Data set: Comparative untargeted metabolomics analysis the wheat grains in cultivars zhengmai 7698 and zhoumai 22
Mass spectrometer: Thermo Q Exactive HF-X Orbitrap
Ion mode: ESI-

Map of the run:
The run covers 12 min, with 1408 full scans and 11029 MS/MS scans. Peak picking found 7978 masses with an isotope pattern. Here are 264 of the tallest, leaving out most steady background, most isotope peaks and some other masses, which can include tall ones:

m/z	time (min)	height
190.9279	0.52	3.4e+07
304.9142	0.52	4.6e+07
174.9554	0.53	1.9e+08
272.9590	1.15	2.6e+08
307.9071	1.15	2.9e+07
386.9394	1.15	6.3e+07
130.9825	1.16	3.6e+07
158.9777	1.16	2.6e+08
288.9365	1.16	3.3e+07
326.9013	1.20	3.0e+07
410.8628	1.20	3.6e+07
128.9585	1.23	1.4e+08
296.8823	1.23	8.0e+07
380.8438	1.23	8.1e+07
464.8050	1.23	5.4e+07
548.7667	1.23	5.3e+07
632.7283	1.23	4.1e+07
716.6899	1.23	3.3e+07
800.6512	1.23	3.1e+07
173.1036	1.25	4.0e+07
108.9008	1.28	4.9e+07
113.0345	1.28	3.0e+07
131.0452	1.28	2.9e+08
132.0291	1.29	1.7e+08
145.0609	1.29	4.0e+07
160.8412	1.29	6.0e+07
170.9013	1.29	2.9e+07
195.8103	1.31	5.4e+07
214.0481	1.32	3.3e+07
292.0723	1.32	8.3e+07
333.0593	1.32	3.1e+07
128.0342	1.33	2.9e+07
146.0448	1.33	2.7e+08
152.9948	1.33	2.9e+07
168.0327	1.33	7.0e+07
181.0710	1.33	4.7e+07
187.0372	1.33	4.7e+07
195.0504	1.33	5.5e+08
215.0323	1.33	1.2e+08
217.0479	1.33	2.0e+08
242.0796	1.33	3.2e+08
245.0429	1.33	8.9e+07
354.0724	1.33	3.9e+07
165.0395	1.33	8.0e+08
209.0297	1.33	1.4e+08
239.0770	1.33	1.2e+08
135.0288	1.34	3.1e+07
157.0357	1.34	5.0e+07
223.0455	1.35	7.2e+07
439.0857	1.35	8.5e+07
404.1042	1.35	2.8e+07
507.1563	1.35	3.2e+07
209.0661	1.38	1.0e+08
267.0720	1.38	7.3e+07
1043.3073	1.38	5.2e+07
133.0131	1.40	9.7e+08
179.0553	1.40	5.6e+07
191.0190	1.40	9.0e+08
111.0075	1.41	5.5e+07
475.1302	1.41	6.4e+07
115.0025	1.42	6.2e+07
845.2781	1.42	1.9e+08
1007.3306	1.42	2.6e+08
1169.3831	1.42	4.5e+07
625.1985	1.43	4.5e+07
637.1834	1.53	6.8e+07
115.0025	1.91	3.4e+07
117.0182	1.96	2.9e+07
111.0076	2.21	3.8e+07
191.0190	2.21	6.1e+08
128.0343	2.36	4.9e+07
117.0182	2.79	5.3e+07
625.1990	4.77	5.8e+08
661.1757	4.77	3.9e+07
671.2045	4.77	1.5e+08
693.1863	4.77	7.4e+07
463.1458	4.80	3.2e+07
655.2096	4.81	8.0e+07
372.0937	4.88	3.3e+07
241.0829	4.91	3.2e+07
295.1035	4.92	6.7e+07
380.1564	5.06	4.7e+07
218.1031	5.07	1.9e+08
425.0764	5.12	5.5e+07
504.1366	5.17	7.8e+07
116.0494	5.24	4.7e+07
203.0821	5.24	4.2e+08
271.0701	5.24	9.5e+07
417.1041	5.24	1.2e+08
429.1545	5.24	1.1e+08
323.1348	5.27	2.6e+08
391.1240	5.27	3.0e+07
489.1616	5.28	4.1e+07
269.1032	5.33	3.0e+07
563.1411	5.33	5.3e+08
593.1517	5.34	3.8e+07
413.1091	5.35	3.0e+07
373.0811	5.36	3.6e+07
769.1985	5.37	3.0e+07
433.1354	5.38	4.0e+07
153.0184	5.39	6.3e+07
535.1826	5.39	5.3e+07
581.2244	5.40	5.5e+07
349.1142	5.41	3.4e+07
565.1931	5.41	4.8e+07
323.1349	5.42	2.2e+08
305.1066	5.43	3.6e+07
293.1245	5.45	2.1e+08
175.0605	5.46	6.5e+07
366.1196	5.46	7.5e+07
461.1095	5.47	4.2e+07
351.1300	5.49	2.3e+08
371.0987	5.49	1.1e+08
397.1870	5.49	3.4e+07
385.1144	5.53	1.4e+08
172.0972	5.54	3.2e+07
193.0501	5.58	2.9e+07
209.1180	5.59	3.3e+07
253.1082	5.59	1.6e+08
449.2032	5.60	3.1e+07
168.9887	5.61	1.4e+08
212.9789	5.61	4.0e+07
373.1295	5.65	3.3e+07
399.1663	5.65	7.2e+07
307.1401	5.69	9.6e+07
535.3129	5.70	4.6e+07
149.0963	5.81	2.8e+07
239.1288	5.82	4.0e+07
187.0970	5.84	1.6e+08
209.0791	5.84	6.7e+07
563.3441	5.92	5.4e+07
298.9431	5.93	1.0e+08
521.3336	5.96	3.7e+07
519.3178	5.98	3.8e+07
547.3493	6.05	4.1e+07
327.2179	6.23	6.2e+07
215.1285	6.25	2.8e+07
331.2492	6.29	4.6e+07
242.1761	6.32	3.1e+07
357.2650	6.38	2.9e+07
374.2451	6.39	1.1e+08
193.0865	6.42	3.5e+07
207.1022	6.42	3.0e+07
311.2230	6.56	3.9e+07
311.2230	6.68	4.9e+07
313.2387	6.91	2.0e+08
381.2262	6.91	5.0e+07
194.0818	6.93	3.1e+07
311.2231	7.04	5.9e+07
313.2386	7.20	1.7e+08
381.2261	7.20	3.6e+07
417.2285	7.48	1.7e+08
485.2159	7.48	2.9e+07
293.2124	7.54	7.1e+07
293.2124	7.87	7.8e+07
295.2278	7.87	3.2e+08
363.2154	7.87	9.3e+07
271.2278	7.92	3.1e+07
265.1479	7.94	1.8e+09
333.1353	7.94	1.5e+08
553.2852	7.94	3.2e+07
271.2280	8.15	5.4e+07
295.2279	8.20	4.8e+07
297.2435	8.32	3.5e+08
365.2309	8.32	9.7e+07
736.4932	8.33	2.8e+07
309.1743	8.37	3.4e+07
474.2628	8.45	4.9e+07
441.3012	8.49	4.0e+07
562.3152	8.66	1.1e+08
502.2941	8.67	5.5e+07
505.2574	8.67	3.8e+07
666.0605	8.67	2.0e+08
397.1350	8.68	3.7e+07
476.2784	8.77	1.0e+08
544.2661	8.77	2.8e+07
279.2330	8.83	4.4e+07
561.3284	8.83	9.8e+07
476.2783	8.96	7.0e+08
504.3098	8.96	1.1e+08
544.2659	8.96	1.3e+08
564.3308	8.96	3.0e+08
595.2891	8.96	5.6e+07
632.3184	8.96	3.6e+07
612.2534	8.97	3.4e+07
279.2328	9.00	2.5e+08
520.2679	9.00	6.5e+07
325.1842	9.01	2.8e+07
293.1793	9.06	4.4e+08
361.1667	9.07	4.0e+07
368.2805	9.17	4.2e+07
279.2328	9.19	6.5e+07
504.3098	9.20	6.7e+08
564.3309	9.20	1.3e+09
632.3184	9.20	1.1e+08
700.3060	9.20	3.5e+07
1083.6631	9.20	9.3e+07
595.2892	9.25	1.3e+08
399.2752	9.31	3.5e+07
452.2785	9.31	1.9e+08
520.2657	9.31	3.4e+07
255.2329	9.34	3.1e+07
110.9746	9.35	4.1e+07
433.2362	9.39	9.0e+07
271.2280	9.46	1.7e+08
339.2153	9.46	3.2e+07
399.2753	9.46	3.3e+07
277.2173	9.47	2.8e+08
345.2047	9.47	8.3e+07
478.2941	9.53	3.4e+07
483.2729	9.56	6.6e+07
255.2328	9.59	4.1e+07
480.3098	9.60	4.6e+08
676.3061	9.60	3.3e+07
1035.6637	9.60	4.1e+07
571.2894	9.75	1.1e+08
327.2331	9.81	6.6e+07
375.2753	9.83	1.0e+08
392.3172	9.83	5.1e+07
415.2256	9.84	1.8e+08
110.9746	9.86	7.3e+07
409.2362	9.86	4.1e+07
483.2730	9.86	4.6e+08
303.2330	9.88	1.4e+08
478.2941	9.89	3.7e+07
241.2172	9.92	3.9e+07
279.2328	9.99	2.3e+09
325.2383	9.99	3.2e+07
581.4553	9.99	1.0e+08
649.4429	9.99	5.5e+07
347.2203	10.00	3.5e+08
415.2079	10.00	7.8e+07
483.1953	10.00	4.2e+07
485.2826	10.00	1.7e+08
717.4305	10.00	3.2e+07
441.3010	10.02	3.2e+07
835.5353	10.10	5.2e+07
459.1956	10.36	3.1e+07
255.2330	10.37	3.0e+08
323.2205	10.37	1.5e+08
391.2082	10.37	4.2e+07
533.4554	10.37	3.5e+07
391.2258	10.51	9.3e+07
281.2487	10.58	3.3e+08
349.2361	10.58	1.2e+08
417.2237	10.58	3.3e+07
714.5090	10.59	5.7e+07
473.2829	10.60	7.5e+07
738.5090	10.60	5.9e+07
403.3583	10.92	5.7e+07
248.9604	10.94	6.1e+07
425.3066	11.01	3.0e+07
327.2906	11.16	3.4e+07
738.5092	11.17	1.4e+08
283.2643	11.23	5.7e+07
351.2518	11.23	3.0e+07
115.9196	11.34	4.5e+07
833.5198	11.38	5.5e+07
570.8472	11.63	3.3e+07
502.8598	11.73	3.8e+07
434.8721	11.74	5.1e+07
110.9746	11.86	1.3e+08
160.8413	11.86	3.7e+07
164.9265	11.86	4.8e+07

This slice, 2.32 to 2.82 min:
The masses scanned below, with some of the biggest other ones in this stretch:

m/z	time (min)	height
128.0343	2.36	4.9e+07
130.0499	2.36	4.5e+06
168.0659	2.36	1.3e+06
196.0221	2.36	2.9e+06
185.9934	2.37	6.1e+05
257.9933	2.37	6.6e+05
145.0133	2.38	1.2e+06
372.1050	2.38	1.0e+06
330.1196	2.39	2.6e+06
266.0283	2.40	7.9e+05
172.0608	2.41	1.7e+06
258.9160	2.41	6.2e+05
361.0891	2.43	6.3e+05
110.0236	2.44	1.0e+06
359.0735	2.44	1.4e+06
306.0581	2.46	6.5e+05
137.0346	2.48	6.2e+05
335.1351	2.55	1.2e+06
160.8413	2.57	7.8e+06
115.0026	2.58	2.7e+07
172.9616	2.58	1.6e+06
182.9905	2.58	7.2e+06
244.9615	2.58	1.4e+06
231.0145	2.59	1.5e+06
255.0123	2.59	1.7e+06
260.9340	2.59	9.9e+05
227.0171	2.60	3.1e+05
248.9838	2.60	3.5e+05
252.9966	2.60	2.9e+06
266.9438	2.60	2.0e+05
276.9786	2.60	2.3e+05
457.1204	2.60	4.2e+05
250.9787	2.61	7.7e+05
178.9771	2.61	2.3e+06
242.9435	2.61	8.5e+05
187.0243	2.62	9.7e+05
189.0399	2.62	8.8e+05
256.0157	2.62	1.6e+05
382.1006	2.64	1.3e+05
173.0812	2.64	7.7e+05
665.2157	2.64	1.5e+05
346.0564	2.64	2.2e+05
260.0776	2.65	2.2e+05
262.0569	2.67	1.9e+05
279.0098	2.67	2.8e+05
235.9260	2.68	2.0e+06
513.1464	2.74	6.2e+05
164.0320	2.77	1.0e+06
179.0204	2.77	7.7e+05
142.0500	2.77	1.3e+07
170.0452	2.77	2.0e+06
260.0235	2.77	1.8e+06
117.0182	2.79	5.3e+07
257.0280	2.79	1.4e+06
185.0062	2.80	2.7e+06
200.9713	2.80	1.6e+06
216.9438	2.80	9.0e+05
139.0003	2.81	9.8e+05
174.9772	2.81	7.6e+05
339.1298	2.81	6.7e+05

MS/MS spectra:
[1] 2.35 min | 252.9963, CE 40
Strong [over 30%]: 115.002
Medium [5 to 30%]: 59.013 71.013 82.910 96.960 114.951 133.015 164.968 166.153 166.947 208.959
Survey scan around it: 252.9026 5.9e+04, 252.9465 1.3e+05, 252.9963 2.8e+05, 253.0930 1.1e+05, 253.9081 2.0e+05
Tentative composition C10H5O8-. The spectrum may be mixed.

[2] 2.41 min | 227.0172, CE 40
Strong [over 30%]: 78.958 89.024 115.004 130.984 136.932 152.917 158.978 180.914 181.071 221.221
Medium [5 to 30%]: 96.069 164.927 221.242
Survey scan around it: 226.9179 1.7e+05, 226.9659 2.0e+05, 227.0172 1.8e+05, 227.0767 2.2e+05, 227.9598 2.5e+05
Ion formula C7H8NaO7-; adduct and structure open. This ion alone may not settle the call. Much of the strong signal is not assigned to this ion. The spectrum may be mixed.

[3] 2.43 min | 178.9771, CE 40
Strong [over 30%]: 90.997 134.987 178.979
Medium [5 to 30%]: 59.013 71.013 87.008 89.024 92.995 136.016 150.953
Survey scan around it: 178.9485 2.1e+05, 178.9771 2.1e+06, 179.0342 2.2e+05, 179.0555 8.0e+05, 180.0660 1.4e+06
Mass differences fit CO2 to 134.987. No formula scored well. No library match.

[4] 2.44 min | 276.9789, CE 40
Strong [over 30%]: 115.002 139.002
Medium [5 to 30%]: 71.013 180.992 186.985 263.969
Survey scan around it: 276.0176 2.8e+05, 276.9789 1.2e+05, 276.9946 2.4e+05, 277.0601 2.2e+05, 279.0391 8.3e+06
No formula scored well. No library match. The spectrum may be mixed.

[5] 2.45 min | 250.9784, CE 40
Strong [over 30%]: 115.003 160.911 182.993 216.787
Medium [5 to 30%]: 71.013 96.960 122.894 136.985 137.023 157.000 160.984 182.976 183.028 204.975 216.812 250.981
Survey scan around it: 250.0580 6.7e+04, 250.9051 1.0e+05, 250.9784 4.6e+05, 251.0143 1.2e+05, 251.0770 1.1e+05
No formula scored well. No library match. The spectrum may be mixed.

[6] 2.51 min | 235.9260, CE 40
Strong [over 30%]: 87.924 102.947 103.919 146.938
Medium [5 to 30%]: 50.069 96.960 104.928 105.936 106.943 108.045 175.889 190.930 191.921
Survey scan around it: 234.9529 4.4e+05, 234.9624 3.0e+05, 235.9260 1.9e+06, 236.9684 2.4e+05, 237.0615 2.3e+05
Likely inorganic or metal-containing ion.

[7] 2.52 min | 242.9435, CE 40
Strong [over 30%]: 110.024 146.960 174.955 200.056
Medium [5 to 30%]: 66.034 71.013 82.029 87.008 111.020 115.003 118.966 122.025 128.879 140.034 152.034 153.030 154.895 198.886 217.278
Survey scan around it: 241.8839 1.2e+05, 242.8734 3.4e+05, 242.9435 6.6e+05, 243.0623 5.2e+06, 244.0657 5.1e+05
No formula scored well. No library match. The spectrum may be mixed.

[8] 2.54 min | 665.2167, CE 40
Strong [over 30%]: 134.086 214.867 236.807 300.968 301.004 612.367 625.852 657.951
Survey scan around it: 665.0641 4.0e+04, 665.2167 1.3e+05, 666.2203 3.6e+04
Tentative composition C24H41O21-. This scan alone may not settle the call. Much of the strong signal is not assigned to this ion.

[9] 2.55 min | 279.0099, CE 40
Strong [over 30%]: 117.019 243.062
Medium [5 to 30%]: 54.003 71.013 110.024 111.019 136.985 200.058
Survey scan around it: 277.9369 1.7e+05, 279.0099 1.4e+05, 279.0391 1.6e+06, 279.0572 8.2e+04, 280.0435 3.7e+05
No formula scored well. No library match. The spectrum may be mixed.

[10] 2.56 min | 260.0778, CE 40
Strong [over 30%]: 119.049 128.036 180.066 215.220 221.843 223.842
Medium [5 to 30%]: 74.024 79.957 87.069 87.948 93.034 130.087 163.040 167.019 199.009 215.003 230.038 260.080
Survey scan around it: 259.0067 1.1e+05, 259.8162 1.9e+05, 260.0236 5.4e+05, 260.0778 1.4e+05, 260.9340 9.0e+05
Mass differences fit C5H8O4 to 128.036. No formula scored well. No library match. The spectrum may be mixed.

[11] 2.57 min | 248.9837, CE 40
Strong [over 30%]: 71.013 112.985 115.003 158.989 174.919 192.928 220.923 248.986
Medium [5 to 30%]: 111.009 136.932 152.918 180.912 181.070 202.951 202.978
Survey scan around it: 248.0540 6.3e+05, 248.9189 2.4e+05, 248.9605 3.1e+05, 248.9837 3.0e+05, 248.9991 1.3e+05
Likely inorganic or metal-containing ion. The spectrum may be mixed.

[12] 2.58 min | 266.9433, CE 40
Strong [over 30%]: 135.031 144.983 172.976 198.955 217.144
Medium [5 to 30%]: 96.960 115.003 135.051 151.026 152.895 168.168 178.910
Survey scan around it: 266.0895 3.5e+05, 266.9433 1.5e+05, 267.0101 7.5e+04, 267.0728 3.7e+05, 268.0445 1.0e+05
Likely inorganic or metal-containing ion. The spectrum may be mixed.

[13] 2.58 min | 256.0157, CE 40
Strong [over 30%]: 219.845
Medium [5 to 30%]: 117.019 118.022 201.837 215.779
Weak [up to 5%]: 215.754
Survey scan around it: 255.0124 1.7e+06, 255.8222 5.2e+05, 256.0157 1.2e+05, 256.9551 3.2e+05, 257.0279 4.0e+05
Likely inorganic or metal-containing ion. The spectrum may be mixed.

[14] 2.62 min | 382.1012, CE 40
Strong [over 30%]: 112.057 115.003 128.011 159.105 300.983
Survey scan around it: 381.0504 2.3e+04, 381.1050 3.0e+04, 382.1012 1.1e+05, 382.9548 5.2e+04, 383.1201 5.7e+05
Tentative composition C14H16N5O8-. This scan alone may not settle the call.
Peaks: m/z 115.003 C4H3O4-; m/z 128.011 C5H4O4-•; m/z 159.105 C11H13N-•

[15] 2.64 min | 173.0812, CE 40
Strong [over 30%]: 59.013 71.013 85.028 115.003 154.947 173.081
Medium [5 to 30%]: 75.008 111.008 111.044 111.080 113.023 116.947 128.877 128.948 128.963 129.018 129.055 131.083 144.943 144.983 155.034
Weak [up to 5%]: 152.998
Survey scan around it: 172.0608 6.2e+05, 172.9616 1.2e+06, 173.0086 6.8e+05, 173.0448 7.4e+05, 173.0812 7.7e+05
Tentative composition C8H13O4-. The spectrum may be mixed.
Peaks: m/z 59.013 C2H3O2-; m/z 71.013 C3H3O2-; m/z 75.008 C2H3O3- (loss of C6H10O); m/z 85.028 C4H5O2- (loss of C4H8O2); m/z 111.008 C5H3O3-; m/z 111.044 C6H7O2- (loss of C2H6O2); m/z 111.080 C7H11O- (loss of CH2O3); m/z 113.023 C5H5O3- (loss of C3H8O); m/z 115.003 C4H3O4- (loss of C4H10); m/z 129.018 C5H5O4- (loss of C3H8); m/z 129.055 C6H9O3- (loss of C2H4O); m/z 173.081 C8H13O4- precursor

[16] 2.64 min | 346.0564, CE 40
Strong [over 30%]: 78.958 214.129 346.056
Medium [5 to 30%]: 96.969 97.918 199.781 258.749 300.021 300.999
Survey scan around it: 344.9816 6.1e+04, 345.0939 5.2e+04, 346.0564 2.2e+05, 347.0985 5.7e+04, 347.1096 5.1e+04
Ion formula C10H13N5O7P-; adduct and structure open. This scan alone may not settle the call.

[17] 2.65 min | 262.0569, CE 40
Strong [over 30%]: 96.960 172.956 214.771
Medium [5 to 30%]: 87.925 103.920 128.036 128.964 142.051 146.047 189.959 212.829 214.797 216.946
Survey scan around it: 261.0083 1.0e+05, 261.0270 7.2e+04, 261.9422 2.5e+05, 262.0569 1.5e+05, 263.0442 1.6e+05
Likely inorganic or metal-containing ion. The spectrum may be mixed.

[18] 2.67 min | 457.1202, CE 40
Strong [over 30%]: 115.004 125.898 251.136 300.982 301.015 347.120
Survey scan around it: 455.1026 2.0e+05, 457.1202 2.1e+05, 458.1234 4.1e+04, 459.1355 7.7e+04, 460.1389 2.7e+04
Tentative composition C16H25O15-. This scan alone may not settle the call. Much of the strong signal is not assigned to this ion.

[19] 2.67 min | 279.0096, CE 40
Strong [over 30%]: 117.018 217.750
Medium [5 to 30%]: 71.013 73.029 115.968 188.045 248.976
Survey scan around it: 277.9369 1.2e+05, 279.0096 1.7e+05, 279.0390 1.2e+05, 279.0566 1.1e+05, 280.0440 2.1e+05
No formula scored well. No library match. The spectrum may be mixed.

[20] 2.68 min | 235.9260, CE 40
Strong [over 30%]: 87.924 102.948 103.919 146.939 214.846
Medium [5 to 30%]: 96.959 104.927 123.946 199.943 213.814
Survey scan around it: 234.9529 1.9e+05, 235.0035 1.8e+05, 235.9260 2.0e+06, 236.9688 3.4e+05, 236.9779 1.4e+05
Likely inorganic or metal-containing ion.

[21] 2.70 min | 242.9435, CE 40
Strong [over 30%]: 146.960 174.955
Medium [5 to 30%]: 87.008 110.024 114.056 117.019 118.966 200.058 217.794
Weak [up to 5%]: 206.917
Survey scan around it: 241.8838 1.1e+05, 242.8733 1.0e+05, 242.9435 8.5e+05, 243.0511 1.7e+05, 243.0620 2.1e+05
No formula scored well. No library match.

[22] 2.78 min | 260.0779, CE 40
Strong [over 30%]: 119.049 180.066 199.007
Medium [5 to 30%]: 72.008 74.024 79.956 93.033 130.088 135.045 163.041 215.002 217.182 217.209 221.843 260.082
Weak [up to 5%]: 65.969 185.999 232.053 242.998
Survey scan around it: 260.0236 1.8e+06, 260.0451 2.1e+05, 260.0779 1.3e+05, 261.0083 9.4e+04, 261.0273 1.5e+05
Tentative composition C10H14NO7-. The spectrum may be mixed.
Peaks: m/z 72.008 C2H2NO2-; m/z 74.024 C2H4NO2-; m/z 93.033 C6H5O-; m/z 119.049 C8H7O-; m/z 180.066 C9H10NO3- (loss of CH4O4)

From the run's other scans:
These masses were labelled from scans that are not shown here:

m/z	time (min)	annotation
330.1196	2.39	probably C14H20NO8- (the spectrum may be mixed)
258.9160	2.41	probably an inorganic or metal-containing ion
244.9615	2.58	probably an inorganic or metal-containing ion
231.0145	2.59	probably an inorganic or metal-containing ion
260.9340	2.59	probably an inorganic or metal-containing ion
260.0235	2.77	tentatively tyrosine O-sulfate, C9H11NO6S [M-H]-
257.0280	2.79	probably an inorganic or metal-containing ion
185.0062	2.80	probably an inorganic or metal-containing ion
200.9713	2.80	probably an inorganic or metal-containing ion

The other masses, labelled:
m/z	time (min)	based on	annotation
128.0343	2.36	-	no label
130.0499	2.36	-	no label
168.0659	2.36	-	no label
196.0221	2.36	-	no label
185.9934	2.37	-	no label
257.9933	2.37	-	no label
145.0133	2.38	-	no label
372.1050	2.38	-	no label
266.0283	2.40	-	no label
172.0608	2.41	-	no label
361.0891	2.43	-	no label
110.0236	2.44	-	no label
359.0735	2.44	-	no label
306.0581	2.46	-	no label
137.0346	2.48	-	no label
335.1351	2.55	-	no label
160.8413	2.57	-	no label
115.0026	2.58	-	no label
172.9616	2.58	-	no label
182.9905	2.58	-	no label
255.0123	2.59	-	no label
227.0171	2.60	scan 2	probably C7H8NaO7- (the spectrum may be mixed)
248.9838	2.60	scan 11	probably an inorganic or metal-containing ion
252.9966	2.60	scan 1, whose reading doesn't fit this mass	no label
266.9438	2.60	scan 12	probably an inorganic or metal-containing ion
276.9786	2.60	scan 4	no label
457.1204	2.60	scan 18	tentatively C16H25O15- (the spectrum may be mixed)
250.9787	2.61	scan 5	no label
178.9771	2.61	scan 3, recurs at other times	no label (perhaps background, or a peak's tail)
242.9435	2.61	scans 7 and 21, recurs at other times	no label (perhaps background, or a peak's tail)
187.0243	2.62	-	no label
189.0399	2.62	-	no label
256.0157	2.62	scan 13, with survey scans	probably an isotope peak of 255.0123
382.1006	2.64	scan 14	tentatively C14H16N5O8-
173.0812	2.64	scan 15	tentatively C8H13O4- (the spectrum may be mixed)
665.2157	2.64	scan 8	tentatively C24H41O21- (the spectrum may be mixed)
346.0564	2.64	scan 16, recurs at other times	probably C10H13N5O7P- (perhaps background, or a peak's tail)
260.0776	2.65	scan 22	tentatively C10H14NO7- (the spectrum may be mixed)
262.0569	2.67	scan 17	probably an inorganic or metal-containing ion
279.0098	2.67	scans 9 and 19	no label
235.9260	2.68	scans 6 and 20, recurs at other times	probably an inorganic or metal-containing ion (perhaps background, or a peak's tail)
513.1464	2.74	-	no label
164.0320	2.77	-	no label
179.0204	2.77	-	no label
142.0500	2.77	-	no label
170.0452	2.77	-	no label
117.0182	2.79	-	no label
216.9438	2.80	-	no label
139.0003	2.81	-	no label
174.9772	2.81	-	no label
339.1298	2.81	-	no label